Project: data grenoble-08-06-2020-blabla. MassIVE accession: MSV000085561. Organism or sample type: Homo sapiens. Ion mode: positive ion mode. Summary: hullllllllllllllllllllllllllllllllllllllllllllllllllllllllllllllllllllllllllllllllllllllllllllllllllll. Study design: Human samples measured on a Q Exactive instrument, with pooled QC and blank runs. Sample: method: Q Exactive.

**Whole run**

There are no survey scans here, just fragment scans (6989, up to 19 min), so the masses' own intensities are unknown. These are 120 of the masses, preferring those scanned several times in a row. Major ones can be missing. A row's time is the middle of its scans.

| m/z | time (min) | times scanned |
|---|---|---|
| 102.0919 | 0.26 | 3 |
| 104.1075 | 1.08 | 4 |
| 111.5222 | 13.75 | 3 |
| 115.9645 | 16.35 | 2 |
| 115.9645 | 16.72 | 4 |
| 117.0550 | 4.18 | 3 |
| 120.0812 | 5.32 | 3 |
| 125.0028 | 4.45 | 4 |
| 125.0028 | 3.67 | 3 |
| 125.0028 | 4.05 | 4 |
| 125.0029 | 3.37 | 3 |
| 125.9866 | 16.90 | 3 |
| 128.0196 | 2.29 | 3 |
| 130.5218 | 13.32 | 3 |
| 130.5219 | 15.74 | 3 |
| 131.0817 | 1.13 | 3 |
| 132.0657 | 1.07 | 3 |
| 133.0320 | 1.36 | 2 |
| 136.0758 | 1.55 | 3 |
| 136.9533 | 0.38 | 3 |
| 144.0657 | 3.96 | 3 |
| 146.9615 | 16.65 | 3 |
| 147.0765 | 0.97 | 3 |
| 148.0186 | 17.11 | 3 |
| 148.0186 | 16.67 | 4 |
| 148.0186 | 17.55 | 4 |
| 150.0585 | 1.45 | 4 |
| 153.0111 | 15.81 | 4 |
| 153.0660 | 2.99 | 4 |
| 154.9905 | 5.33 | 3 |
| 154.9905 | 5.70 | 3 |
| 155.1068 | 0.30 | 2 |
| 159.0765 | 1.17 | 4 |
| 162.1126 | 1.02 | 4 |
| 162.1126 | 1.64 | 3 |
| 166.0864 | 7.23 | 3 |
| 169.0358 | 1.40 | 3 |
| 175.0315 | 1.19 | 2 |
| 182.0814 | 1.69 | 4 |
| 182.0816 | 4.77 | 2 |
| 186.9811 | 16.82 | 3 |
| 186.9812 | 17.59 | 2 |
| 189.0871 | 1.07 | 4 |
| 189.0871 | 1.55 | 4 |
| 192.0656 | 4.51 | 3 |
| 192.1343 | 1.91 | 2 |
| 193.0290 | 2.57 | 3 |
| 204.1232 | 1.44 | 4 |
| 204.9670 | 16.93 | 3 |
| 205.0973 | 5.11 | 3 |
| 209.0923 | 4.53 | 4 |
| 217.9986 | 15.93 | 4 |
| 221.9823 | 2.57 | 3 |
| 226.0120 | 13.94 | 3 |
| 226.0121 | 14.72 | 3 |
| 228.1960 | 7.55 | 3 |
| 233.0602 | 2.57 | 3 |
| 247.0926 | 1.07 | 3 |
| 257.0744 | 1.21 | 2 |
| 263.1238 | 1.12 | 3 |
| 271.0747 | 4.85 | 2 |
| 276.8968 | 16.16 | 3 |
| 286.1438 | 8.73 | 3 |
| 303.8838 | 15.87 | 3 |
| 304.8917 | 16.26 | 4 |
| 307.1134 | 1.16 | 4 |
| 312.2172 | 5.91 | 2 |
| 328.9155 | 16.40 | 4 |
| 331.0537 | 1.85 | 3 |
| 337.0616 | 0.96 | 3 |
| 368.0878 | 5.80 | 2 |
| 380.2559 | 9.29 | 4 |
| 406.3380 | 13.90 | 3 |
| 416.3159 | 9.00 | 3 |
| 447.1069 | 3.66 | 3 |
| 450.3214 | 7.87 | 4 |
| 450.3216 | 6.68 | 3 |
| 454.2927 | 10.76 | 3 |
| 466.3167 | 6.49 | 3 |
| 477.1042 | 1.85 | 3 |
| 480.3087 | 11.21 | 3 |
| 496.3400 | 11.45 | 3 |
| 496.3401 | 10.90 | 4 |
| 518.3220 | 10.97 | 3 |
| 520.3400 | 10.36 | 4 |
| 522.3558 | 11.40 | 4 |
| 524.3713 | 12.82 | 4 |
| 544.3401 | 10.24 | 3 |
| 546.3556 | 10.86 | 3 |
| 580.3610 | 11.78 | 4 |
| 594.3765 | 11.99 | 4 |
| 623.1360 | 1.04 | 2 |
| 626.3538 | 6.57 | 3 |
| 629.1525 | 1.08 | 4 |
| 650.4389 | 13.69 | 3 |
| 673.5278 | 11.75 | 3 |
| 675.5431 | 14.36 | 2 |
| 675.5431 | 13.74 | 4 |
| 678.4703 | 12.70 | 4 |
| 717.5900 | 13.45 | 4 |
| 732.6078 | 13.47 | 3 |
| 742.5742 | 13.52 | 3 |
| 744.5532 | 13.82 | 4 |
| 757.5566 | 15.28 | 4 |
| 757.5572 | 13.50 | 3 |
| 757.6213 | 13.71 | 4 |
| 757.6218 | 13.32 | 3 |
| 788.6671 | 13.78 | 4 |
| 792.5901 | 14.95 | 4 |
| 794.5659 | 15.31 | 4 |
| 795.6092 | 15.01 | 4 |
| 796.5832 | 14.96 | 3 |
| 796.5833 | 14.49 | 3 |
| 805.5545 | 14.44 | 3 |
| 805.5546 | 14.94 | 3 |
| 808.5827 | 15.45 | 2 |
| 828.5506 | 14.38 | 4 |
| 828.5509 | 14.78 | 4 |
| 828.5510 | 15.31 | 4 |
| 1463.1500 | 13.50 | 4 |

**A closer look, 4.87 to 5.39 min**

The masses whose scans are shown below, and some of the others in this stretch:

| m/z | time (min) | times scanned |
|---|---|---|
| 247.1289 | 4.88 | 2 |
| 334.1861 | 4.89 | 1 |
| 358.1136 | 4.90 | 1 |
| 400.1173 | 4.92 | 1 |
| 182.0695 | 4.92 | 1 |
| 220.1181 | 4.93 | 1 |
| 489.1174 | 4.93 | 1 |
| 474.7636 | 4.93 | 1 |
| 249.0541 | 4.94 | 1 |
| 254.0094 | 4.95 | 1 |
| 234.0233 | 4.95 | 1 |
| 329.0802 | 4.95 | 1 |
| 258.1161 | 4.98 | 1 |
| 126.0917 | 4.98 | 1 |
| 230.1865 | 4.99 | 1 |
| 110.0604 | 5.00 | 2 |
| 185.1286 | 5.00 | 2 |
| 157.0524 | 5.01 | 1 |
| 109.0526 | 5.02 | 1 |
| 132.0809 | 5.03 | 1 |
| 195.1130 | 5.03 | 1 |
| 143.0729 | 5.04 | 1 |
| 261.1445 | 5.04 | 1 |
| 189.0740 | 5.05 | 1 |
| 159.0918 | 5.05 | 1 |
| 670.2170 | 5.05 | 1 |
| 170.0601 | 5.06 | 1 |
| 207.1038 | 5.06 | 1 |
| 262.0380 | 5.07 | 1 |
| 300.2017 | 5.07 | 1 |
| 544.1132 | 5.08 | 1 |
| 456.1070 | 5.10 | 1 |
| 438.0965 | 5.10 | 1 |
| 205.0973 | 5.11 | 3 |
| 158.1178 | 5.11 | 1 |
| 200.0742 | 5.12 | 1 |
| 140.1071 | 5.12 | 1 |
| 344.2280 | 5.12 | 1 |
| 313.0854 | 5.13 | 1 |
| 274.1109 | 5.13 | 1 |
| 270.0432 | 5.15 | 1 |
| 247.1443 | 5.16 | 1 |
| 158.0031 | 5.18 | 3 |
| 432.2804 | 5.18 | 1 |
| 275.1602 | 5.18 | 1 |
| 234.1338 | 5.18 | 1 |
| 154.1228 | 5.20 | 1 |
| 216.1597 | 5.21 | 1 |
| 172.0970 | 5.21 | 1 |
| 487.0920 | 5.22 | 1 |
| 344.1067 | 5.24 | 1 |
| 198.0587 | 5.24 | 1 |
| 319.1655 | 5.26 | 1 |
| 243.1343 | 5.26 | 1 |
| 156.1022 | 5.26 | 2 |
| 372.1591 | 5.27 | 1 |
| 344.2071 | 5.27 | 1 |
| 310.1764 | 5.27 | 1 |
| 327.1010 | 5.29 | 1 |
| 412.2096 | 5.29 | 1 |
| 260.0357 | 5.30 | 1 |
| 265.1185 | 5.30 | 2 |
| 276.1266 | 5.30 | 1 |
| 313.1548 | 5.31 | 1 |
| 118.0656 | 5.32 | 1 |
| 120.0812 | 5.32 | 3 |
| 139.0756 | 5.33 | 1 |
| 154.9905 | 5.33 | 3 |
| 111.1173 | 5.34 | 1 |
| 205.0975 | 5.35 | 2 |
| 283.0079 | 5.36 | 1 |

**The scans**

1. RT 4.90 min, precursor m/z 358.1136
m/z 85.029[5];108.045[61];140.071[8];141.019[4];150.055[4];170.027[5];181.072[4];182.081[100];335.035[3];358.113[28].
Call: [M+H]+ of C15H19NO9; a weak lead is COc1cc(NC(C)=O)ccc1OC1OC(C(=O)O)C(O)C(O)C1O or something close to it. (p = 0.66). Likely class: Organooxygen compounds.
Peak formulas, by exact mass: 358.113 precursor | 182.081 C9H12NO3+ (C6H8O6 lost) | 140.071 C7H10NO2+ | 108.045 C6H6NO+ | 85.029 C4H5O2+

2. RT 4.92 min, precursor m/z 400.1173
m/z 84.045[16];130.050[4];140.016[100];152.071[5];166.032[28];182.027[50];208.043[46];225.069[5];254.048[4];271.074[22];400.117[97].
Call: [M+H]+ of C16H21N3O7S, probably CC(=O)Nc1ccc(O)c(SCC(NC(=O)CCC(N)C(=O)O)C(=O)O)c1. (p = 0.77).
Possible structures for C16H21N3O7S [M+H]+ (probability): CC(=O)Nc1ccc(O)c(SCC(NC(=O)CCC(N)C(=O)O)C(=O)O)c1 77% | not listed 23%
Peak formulas, by exact mass: 400.117 precursor | 225.069 C10H13N2O2S+ (C6H9NO5 lost) | 208.043 C10H10NO2S+ (C6H12N2O5 lost) | 182.027 C8H8NO2S+ | 166.032 C8H8NOS+ | 152.071 C8H10NO2+ | 140.016 C6H6NOS+ | 84.045 C4H6NO+

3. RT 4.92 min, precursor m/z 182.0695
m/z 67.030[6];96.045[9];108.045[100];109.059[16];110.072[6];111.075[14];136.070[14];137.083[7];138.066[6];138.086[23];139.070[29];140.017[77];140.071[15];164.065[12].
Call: Low-mass fragments fit 140.071 C7H10NO2+, 138.066 C6H8N3O+, 110.072 C5H8N3+, 108.045 C6H6NO+, 67.030 C3H3N2+.

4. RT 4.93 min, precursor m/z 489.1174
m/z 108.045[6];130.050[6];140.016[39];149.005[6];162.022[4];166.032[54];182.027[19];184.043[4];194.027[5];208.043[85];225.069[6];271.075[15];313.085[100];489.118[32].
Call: C19H25N2O11S+; most likely C19H24N2O11S as [M+H]+. No structure assigned. (p = 0.98). Likely class: Carboxylic acids and derivatives.
Possible structures for C19H24N2O11S [M+H]+ (probability): CC(=O)Nc1ccc(O)c(SCC(NC(C)=O)C(=O)OC2OC(C(=O)O)C(O)C(O)C2O)c1 (in silico) 14% | CC(=O)Nc1ccc(OC2OC(C(=O)O)C(O)C(O)C2O)c(SCC(NC(C)=O)C(=O)O)c1 (in silico) 9% | not listed 77%
Peak formulas, by exact mass: 489.118 precursor | 271.075 C11H15N2O4S+ | 208.043 C10H10NO2S+ | 194.027 C9H8NO2S+ | 182.027 C8H8NO2S+ | 166.032 C8H8NOS+ | 162.022 C5H8NO3S+ | 149.005 C8H5OS+ | 140.016 C6H6NOS+ | 130.050 C5H8NO3+ | 108.045 C6H6NO+

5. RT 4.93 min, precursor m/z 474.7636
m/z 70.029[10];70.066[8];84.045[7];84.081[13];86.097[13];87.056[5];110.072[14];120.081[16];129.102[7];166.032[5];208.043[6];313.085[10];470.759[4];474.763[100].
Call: Low-mass fragments fit 129.102 C6H13N2O+, 120.081 C8H10N+, 110.072 C5H8N3+, 87.056 C3H7N2O+, 86.097 C5H12N+, 84.081 C5H10N+, 84.045 C4H6NO+, 70.066 C4H8N+, 70.029 C3H4NO+.

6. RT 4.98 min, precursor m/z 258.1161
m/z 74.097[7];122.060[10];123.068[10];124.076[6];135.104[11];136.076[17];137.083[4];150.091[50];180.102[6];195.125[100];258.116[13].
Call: C12H20NO3S+; most likely C12H19NO3S as [M+H]+. No structure assigned. (p = 0.86).
Possible structures for C12H19NO3S [M+H]+ (probability): COCCCOc1ccnc(CS(C)=O)c1C 28% | not listed 72%
Peak formulas, by exact mass: 258.116 precursor | 195.125 C11H17NO2+• | 180.102 C10H14NO2+ (C2H6OS lost) | 150.091 C9H12NO+ (C3H8O2S lost) | 136.076 C8H10NO+ (C4H10O2S lost) | 135.104 C9H13N+• | 124.076 C7H10NO+ (C5H10O2S lost) | 123.068 C7H9NO+• | 122.060 C7H8NO+ (C5H12O2S lost) | 74.097 C4H12N+ (C8H8O3S lost)

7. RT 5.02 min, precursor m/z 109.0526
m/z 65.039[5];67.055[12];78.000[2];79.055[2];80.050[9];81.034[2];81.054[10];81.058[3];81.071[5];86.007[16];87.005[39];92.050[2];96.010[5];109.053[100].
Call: Low-mass fragments fit 92.050 C6H6N+, 80.050 C5H6N+, 67.055 C5H7+, 65.039 C5H5+.

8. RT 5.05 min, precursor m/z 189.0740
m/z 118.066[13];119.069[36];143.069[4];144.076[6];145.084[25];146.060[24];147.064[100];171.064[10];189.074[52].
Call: Likely siloxane background ion. (p = 0.95)

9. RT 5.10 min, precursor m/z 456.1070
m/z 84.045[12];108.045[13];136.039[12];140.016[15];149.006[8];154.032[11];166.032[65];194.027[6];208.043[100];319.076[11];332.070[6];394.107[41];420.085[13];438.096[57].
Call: Low-mass fragments fit 136.039 C7H6NO2+, 108.045 C6H6NO+, 84.045 C4H6NO+.

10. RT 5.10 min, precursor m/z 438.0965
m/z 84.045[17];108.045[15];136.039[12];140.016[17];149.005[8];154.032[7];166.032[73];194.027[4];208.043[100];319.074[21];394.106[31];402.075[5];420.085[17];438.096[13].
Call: Low-mass fragments fit 108.045 C6H6NO+, 84.045 C4H6NO+.

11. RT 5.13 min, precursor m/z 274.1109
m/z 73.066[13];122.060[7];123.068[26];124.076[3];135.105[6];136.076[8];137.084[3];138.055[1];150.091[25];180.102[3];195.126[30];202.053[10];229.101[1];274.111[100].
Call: C12H20NO4S+; most likely C12H19NO4S as [M+H]+. No structure assigned. (p = 0.77).
Possible structures for C12H19NO4S [M+H]+ (probability): COCCCOc1ccnc(CS(C)(=O)=O)c1C 48% | not listed 52%
Peak formulas, by exact mass: 274.111 precursor | 202.053 C8H12NO3S+ (C4H8O lost) | 195.126 C11H17NO2+• | 180.102 C10H14NO2+ (C2H6O2S lost) | 150.091 C9H12NO+ (C3H8O3S lost) | 137.084 C8H11NO+• | 136.076 C8H10NO+ (C4H10O3S lost) | 135.105 C9H13N+• | 124.076 C7H10NO+ (C5H10O3S lost) | 123.068 C7H9NO+• | 122.060 C7H8NO+ (C5H12O3S lost) | 73.066 C4H9O+

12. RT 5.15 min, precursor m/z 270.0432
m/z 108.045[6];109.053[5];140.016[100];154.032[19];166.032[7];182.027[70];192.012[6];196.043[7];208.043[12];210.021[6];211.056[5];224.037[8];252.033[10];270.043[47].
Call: [M+H]+ of C11H11NO5S; best candidate, uncertain: 3-(5-acetamido-2-hydroxyphenyl)sulfanyl-2-oxopropanoic acid, CC(=O)Nc1ccc(O)c(SCC(=O)C(=O)O)c1. (p = 0.62).
Possible structures for C11H11NO5S [M+H]+ (probability): 3-(5-acetamido-2-hydroxyphenyl)sulfanyl-2-oxopropanoic acid, CC(=O)Nc1ccc(O)c(SCC(=O)C(=O)O)c1 62% | not listed 38%
Peak formulas, by exact mass: 270.043 precursor | 252.033 C11H10NO4S+ (H2O lost) | 208.043 C10H10NO2S+ (CH2O3 lost) | 196.043 C9H10NO2S+ (C2H2O3 lost) | 192.012 C9H6NO2S+ (C2H6O3 lost) | 182.027 C8H8NO2S+ (C3H4O3 lost) | 166.032 C8H8NOS+ (C3H4O4 lost) | 154.032 C7H8NOS+ (C4H4O4 lost) | 140.016 C6H6NOS+ (C5H6O4 lost) | 108.045 C6H6NO+ (C5H6O4S lost)

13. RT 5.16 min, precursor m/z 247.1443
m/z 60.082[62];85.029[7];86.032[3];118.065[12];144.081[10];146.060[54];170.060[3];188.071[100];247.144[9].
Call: [M]+ of C14H19N2O2: Hypaphorine, C[N+](C)(C)C(Cc1c[nH]c2ccccc12)C(=O)O. (p = 0.90).
Possible structures for C14H19N2O2 [M]+ (probability): Hypaphorine, C[N+](C)(C)C(Cc1c[nH]c2ccccc12)C(=O)O 90% | not listed 10%
Peak formulas, by exact mass: 247.144 precursor | 188.071 C11H10NO2+ (C3H9N lost) | 146.060 C9H8NO+ (C5H11NO lost) | 144.081 C10H10N+ (C4H9NO2 lost) | 118.065 C8H8N+ (C6H11NO2 lost) | 85.029 C4H5O2+ (C10H14N2 lost) | 60.082 C3H10N+ protonated trimethylamine

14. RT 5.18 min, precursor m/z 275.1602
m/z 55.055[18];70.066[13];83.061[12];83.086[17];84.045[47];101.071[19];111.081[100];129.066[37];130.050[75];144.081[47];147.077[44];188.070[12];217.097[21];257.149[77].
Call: C12H23N2O5+; most likely C12H22N2O5 as [M+H]+. No structure assigned. (p = 0.94).
Possible structures for C12H22N2O5 [M+H]+ (probability): N(2)-(3-hydroxy-3-methylhexanoyl)-glutamine, CCCC(C)(O)CC(=O)NC(CCC(N)=O)C(=O)O 6% | 5-amino-2-(3-hydroxyheptanoylamino)-5-oxopentanoic acid, CCCCC(O)CC(=O)NC(CCC(N)=O)C(=O)O (in silico) 4% | CCCC(O)CCC(=O)NC(CCC(N)=O)C(=O)O (in silico) 3% | not listed 87%
Peak formulas, by exact mass: 147.077 C5H11N2O3+ (C7H12O2 lost) | 144.081 C10H10N+ | 130.050 C5H8NO3+ (C7H15NO2 lost) | 129.066 C5H9N2O2+ (C7H14O3 lost) | 111.081 C7H11O+ (C5H12N2O4 lost) | 101.071 C4H9N2O+ (C8H14O4 lost) | 84.045 C4H6NO+ (C8H17NO4 lost) | 83.086 C6H11+ (C6H12N2O5 lost) | 83.061 C4H7N2+ (C8H16O5 lost) | 70.066 C4H8N+ | 55.055 C4H7+

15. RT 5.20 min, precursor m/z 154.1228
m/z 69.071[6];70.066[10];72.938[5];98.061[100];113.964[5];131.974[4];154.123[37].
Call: The ion is C9H16NO+. (p = 1.00).
Peak formulas, by exact mass: 154.123 precursor | 98.061 C5H8NO+ (C4H8 lost) | 70.066 C4H8N+ (C5H8O lost) | 69.071 C5H9+ (C4H7NO lost)

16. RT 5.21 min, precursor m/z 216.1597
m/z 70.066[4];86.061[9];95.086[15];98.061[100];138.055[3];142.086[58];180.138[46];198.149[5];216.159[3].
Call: C11H22NO3+; most likely C11H21NO3 as [M+H]+. No structure assigned. (p = 0.87).
Peak formulas, by exact mass: 216.159 precursor | 198.149 C11H20NO2+ (H2O lost) | 180.138 C11H18NO+ (2 H2O lost) | 142.086 C7H12NO2+ (C4H10O lost) | 98.061 C5H8NO+ (C6H14O2 lost) | 95.086 C7H11+ (C4H11NO3 lost) | 86.061 C4H8NO+ (C7H14O2 lost) | 70.066 C4H8N+ (C7H14O3 lost)

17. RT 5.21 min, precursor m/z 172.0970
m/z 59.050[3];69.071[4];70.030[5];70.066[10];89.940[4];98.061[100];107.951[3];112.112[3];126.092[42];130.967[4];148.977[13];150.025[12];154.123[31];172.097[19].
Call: The ion is C8H14NO3+. (p = 0.99).
Peak formulas, by exact mass: 172.097 precursor | 126.092 C7H12NO+ (CH2O2 lost) | 98.061 C5H8NO+ (C3H6O2 lost) | 70.066 C4H8N+ (C4H6O3 lost) | 70.030 C3H4NO+ (C5H10O2 lost) | 69.071 C5H9+ (C3H5NO3 lost)

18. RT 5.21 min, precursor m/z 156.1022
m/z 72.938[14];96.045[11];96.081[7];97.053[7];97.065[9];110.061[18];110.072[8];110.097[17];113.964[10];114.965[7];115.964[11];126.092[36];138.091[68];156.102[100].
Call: C8H14NO2+; most likely C8H13NO2 as [M+H]+. No structure assigned. (p = 0.75).
Peak formulas, by exact mass: 156.102 precursor | 138.091 C8H12NO+ (H2O lost) | 126.092 C7H12NO+ (CH2O lost) | 110.097 C7H12N+ (CH2O2 lost) | 110.061 C6H8NO+ (C2H6O lost) | 97.065 C6H9O+ (C2H5NO lost) | 96.081 C6H10N+ (C2H4O2 lost) | 96.045 C5H6NO+ (C3H8O lost)

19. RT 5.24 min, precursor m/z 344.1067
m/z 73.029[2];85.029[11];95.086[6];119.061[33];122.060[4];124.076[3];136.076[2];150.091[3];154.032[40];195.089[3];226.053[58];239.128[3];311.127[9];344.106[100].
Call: C17H18N3O3S+; most likely C17H17N3O3S as [M+H]+. No structure assigned. (p = 0.96).
Possible structures for C17H17N3O3S [M+H]+ (probability): Cc1c(OCCC(=O)O)ccnc1CSc1nc2ccccc2[nH]1 (in silico) 22% | not listed 78%
Peak formulas, by exact mass: 344.106 precursor | 154.032 C7H8NOS+ (C10H10N2O2 lost) | 150.091 C9H12NO+ (C8H6N2O2S lost) | 124.076 C7H10NO+ | 122.060 C7H8NO+ | 119.061 C7H7N2+ | 95.086 C7H11+ | 85.029 C4H5O2+

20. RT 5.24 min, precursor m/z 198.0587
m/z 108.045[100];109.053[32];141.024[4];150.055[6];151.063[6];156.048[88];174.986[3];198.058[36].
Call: The ion is C9H12NO2S+. (p = 1.00).
Peak formulas, by exact mass: 198.058 precursor | 156.048 C7H10NOS+ (C2H2O lost) | 150.055 C8H8NO2+ (CH4S lost) | 109.053 C6H7NO+• | 108.045 C6H6NO+ (C3H6OS lost)

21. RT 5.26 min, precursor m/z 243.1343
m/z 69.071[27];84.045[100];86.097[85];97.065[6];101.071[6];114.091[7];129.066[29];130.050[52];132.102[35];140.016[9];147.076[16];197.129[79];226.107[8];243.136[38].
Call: The ion is C11H19N2O4+. (p = 1.00).
Peak formulas, by exact mass: 243.136 precursor | 197.129 C10H17N2O2+ (CH2O2 lost) | 147.076 C5H11N2O3+ (C6H8O lost) | 132.102 C6H14NO2+ (C5H5NO2 lost) | 130.050 C5H8NO3+ (C6H11NO lost) | 129.066 C5H9N2O2+ (C6H10O2 lost) | 114.091 C6H12NO+ (C5H7NO3 lost) | 101.071 C4H9N2O+ (C7H10O3 lost) | 97.065 C6H9O+ (C5H10N2O3 lost) | 86.097 C5H12N+ (C6H7NO4 lost) | 84.045 C4H6NO+ (C7H13NO3 lost) | 69.071 C5H9+ (C6H10N2O4 lost)

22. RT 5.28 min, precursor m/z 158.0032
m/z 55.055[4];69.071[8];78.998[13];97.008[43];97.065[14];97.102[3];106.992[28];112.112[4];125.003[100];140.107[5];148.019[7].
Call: No confident match or formula.

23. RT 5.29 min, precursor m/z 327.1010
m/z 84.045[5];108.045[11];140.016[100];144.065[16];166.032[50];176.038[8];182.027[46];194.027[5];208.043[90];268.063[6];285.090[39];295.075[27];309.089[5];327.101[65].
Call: C14H19N2O5S+; most likely C14H18N2O5S as [M+H]+. No structure assigned. (p = 1.00).
Possible structures for C14H18N2O5S [M+H]+ (probability): COC(=O)C(CSc1cc(NC(C)=O)ccc1O)NC(C)=O (in silico) 22% | not listed 78%
Peak formulas, by exact mass: 327.101 precursor | 208.043 C10H10NO2S+ (C4H9NO3 lost) | 194.027 C9H8NO2S+ (C5H11NO3 lost) | 182.027 C8H8NO2S+ (C6H11NO3 lost) | 166.032 C8H8NOS+ (C6H11NO4 lost) | 144.065 C6H10NO3+ (C8H9NO2S lost) | 140.016 C6H6NOS+ (C8H13NO4 lost) | 108.045 C6H6NO+ | 84.045 C4H6NO+

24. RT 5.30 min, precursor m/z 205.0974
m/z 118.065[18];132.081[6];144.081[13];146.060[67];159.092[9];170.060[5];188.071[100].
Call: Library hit: Tryptophan; C11H12N2O2; [M+H]+; NC(Cc1c[nH]c2ccccc12)C(=O)O. Alternative with the same formula: O=C(O)CNCc1c[nH]c2ccccc12.
Peak formulas, by exact mass: 188.071 C11H10NO2+ (NH3 lost) | 170.060 C11H8NO+ (H2O + NH3 lost) | 159.092 C10H11N2+ (CH2O2 lost) | 146.060 C9H8NO+ (C2H5NO lost) | 144.081 C10H10N+ (CH3NO2 lost) | 132.081 C9H10N+ (C2H3NO2 lost) | 118.065 C8H8N+ (C3H5NO2 lost)

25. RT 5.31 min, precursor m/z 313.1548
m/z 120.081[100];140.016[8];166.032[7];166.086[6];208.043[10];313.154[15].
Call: [M+H]+ of C18H20N2O3: Phe-Phe, NC(Cc1ccccc1)C(=O)NC(Cc1ccccc1)C(=O)O, or an isomer much like it. (p = 0.93).
Peak formulas, by exact mass: 313.154 precursor | 166.086 C9H12NO2+ (C9H9NO lost) | 120.081 C8H10N+ (C10H11NO3 lost)

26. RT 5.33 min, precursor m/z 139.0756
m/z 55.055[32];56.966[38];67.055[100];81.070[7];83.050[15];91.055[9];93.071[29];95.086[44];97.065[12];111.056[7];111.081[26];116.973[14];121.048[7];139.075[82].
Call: Comes out with scan 18, and the two masses fit one molecule, C8H13NO2, as [M+H]+ there and [M+H-NH3]+ here. So this ion is probably C8H11O2+.
Peak formulas, by exact mass: 139.075 precursor | 111.081 C7H11O+ (CO lost) | 97.065 C6H9O+ (C2H2O lost) | 95.086 C7H11+ (CO2 lost) | 93.071 C7H9+ (CH2O2 lost) | 91.055 C7H7+ (CH4O2 lost) | 83.050 C5H7O+ (C3H4O lost) | 81.070 C6H9+ (C2H2O2 lost) | 67.055 C5H7+ (C3H4O2 lost) | 55.055 C4H7+ (C4H4O2 lost)

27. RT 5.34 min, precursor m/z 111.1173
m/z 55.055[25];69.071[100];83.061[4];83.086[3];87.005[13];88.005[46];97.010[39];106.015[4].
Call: The ion is C8H15+. (p = 0.99).
Peak formulas, by exact mass: 69.071 C5H9+ (C3H6 lost) | 55.055 C4H7+ (C4H8 lost)

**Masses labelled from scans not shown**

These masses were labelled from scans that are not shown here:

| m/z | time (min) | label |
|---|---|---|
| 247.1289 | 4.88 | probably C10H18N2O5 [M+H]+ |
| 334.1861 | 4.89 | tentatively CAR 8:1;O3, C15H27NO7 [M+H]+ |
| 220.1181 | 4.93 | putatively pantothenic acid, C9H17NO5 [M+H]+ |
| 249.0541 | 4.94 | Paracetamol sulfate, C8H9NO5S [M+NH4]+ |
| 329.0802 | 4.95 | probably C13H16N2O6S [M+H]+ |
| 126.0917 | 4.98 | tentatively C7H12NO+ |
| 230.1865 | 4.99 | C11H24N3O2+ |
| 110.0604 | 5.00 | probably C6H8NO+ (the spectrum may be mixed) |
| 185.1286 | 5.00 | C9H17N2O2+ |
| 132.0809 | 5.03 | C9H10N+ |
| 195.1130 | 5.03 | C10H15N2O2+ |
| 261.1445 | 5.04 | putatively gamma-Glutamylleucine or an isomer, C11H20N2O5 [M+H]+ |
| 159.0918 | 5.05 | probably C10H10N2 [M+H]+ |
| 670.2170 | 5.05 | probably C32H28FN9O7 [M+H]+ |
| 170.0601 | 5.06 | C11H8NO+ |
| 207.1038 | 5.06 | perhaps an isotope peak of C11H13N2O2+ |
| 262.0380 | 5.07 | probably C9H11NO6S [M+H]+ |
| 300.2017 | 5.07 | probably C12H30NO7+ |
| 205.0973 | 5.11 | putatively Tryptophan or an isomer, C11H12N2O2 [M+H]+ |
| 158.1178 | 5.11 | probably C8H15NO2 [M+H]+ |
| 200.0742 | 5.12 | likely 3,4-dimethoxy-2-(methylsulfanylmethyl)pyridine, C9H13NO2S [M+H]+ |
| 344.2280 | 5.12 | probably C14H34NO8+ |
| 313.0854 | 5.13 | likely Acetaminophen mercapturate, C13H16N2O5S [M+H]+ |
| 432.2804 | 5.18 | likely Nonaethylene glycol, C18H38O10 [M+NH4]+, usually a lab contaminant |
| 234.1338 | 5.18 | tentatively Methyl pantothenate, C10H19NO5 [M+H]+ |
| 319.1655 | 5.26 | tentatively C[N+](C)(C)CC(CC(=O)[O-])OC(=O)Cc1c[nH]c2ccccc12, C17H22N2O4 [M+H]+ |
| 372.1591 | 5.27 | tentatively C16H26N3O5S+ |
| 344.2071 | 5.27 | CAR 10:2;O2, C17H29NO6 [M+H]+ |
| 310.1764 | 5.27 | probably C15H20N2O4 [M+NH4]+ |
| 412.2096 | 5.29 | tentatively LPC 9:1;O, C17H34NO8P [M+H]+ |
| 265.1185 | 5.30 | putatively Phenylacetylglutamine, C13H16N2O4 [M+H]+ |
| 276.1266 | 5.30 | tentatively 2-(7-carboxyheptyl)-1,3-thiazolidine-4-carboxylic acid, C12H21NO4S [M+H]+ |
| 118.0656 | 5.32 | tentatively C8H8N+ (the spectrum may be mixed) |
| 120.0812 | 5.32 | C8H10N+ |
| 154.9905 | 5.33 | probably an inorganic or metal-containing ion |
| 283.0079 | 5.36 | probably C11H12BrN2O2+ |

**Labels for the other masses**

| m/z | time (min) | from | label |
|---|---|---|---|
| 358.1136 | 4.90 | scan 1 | tentatively COc1cc(NC(C)=O)ccc1OC1OC(C(=O)O)C(O)C(O)C1O or an isomer, C15H19NO9 [M+H]+ |
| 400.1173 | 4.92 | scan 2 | likely CC(=O)Nc1ccc(O)c(SCC(NC(=O)CCC(N)C(=O)O)C(=O)O)c1, C16H21N3O7S [M+H]+ |
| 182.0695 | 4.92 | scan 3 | unassigned |
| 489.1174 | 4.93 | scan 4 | probably C19H24N2O11S [M+H]+ |
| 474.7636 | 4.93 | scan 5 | unassigned |
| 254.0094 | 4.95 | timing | probably [M+Na]+ of the molecule that gives 249.0541 (Paracetamol sulfate) |
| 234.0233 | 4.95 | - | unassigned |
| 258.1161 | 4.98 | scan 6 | probably C12H19NO3S [M+H]+ |
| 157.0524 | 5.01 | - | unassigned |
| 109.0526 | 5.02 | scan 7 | unassigned |
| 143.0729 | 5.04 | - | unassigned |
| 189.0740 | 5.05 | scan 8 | probably a siloxane background ion |
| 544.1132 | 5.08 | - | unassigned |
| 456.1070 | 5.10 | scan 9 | unassigned |
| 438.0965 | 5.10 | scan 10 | unassigned |
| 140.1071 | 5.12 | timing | probably [M+H-H2O]+ of the molecule that gives 158.1178 (C8H15NO2) |
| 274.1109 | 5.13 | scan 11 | probably C12H19NO4S [M+H]+ |
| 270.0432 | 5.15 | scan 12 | tentatively 3-(5-acetamido-2-hydroxyphenyl)sulfanyl-2-oxopropanoic acid, C11H11NO5S [M+H]+ |
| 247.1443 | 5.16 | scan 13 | Hypaphorine, C14H19N2O2 [M]+ |
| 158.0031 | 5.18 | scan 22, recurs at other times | unassigned (perhaps background, or a peak's tail) |
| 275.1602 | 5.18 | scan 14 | probably C12H22N2O5 [M+H]+ |
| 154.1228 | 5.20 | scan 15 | C9H16NO+ |
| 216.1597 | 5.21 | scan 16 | probably C11H21NO3 [M+H]+ |
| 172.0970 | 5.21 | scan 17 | C8H14NO3+ |
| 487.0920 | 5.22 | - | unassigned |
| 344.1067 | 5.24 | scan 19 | probably C17H17N3O3S [M+H]+ |
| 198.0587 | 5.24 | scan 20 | C9H12NO2S+ |
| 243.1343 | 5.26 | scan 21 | C11H19N2O4+ |
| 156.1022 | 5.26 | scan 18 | probably C8H13NO2 [M+H]+ |
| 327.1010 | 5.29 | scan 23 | probably C14H18N2O5S [M+H]+ |
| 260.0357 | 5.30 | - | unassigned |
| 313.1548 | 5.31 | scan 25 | Phe-Phe or an isomer, C18H20N2O3 [M+H]+ |
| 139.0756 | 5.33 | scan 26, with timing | probably [M+H-NH3]+ of the molecule that gives 156.1022 (C8H13NO2) |
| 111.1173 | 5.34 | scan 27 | C8H15+ |
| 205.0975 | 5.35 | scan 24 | putatively Tryptophan or an isomer, C11H12N2O2 [M+H]+ |

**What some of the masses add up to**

- At 4.94 min, 2 masses probably come from one molecule, Paracetamol sulfate (C8H9NO5S): 249.0541 [M+NH4]+ and 254.0094 [M+Na]+.
- At 5.11 min, 2 masses probably come from one molecule, C8H15NO2: 158.1178 [M+H]+ and 140.1071 [M+H-H2O]+.
- At 5.26 min, 2 masses probably come from one molecule, C8H13NO2: 156.1022 [M+H]+ and 139.0756 [M+H-NH3]+.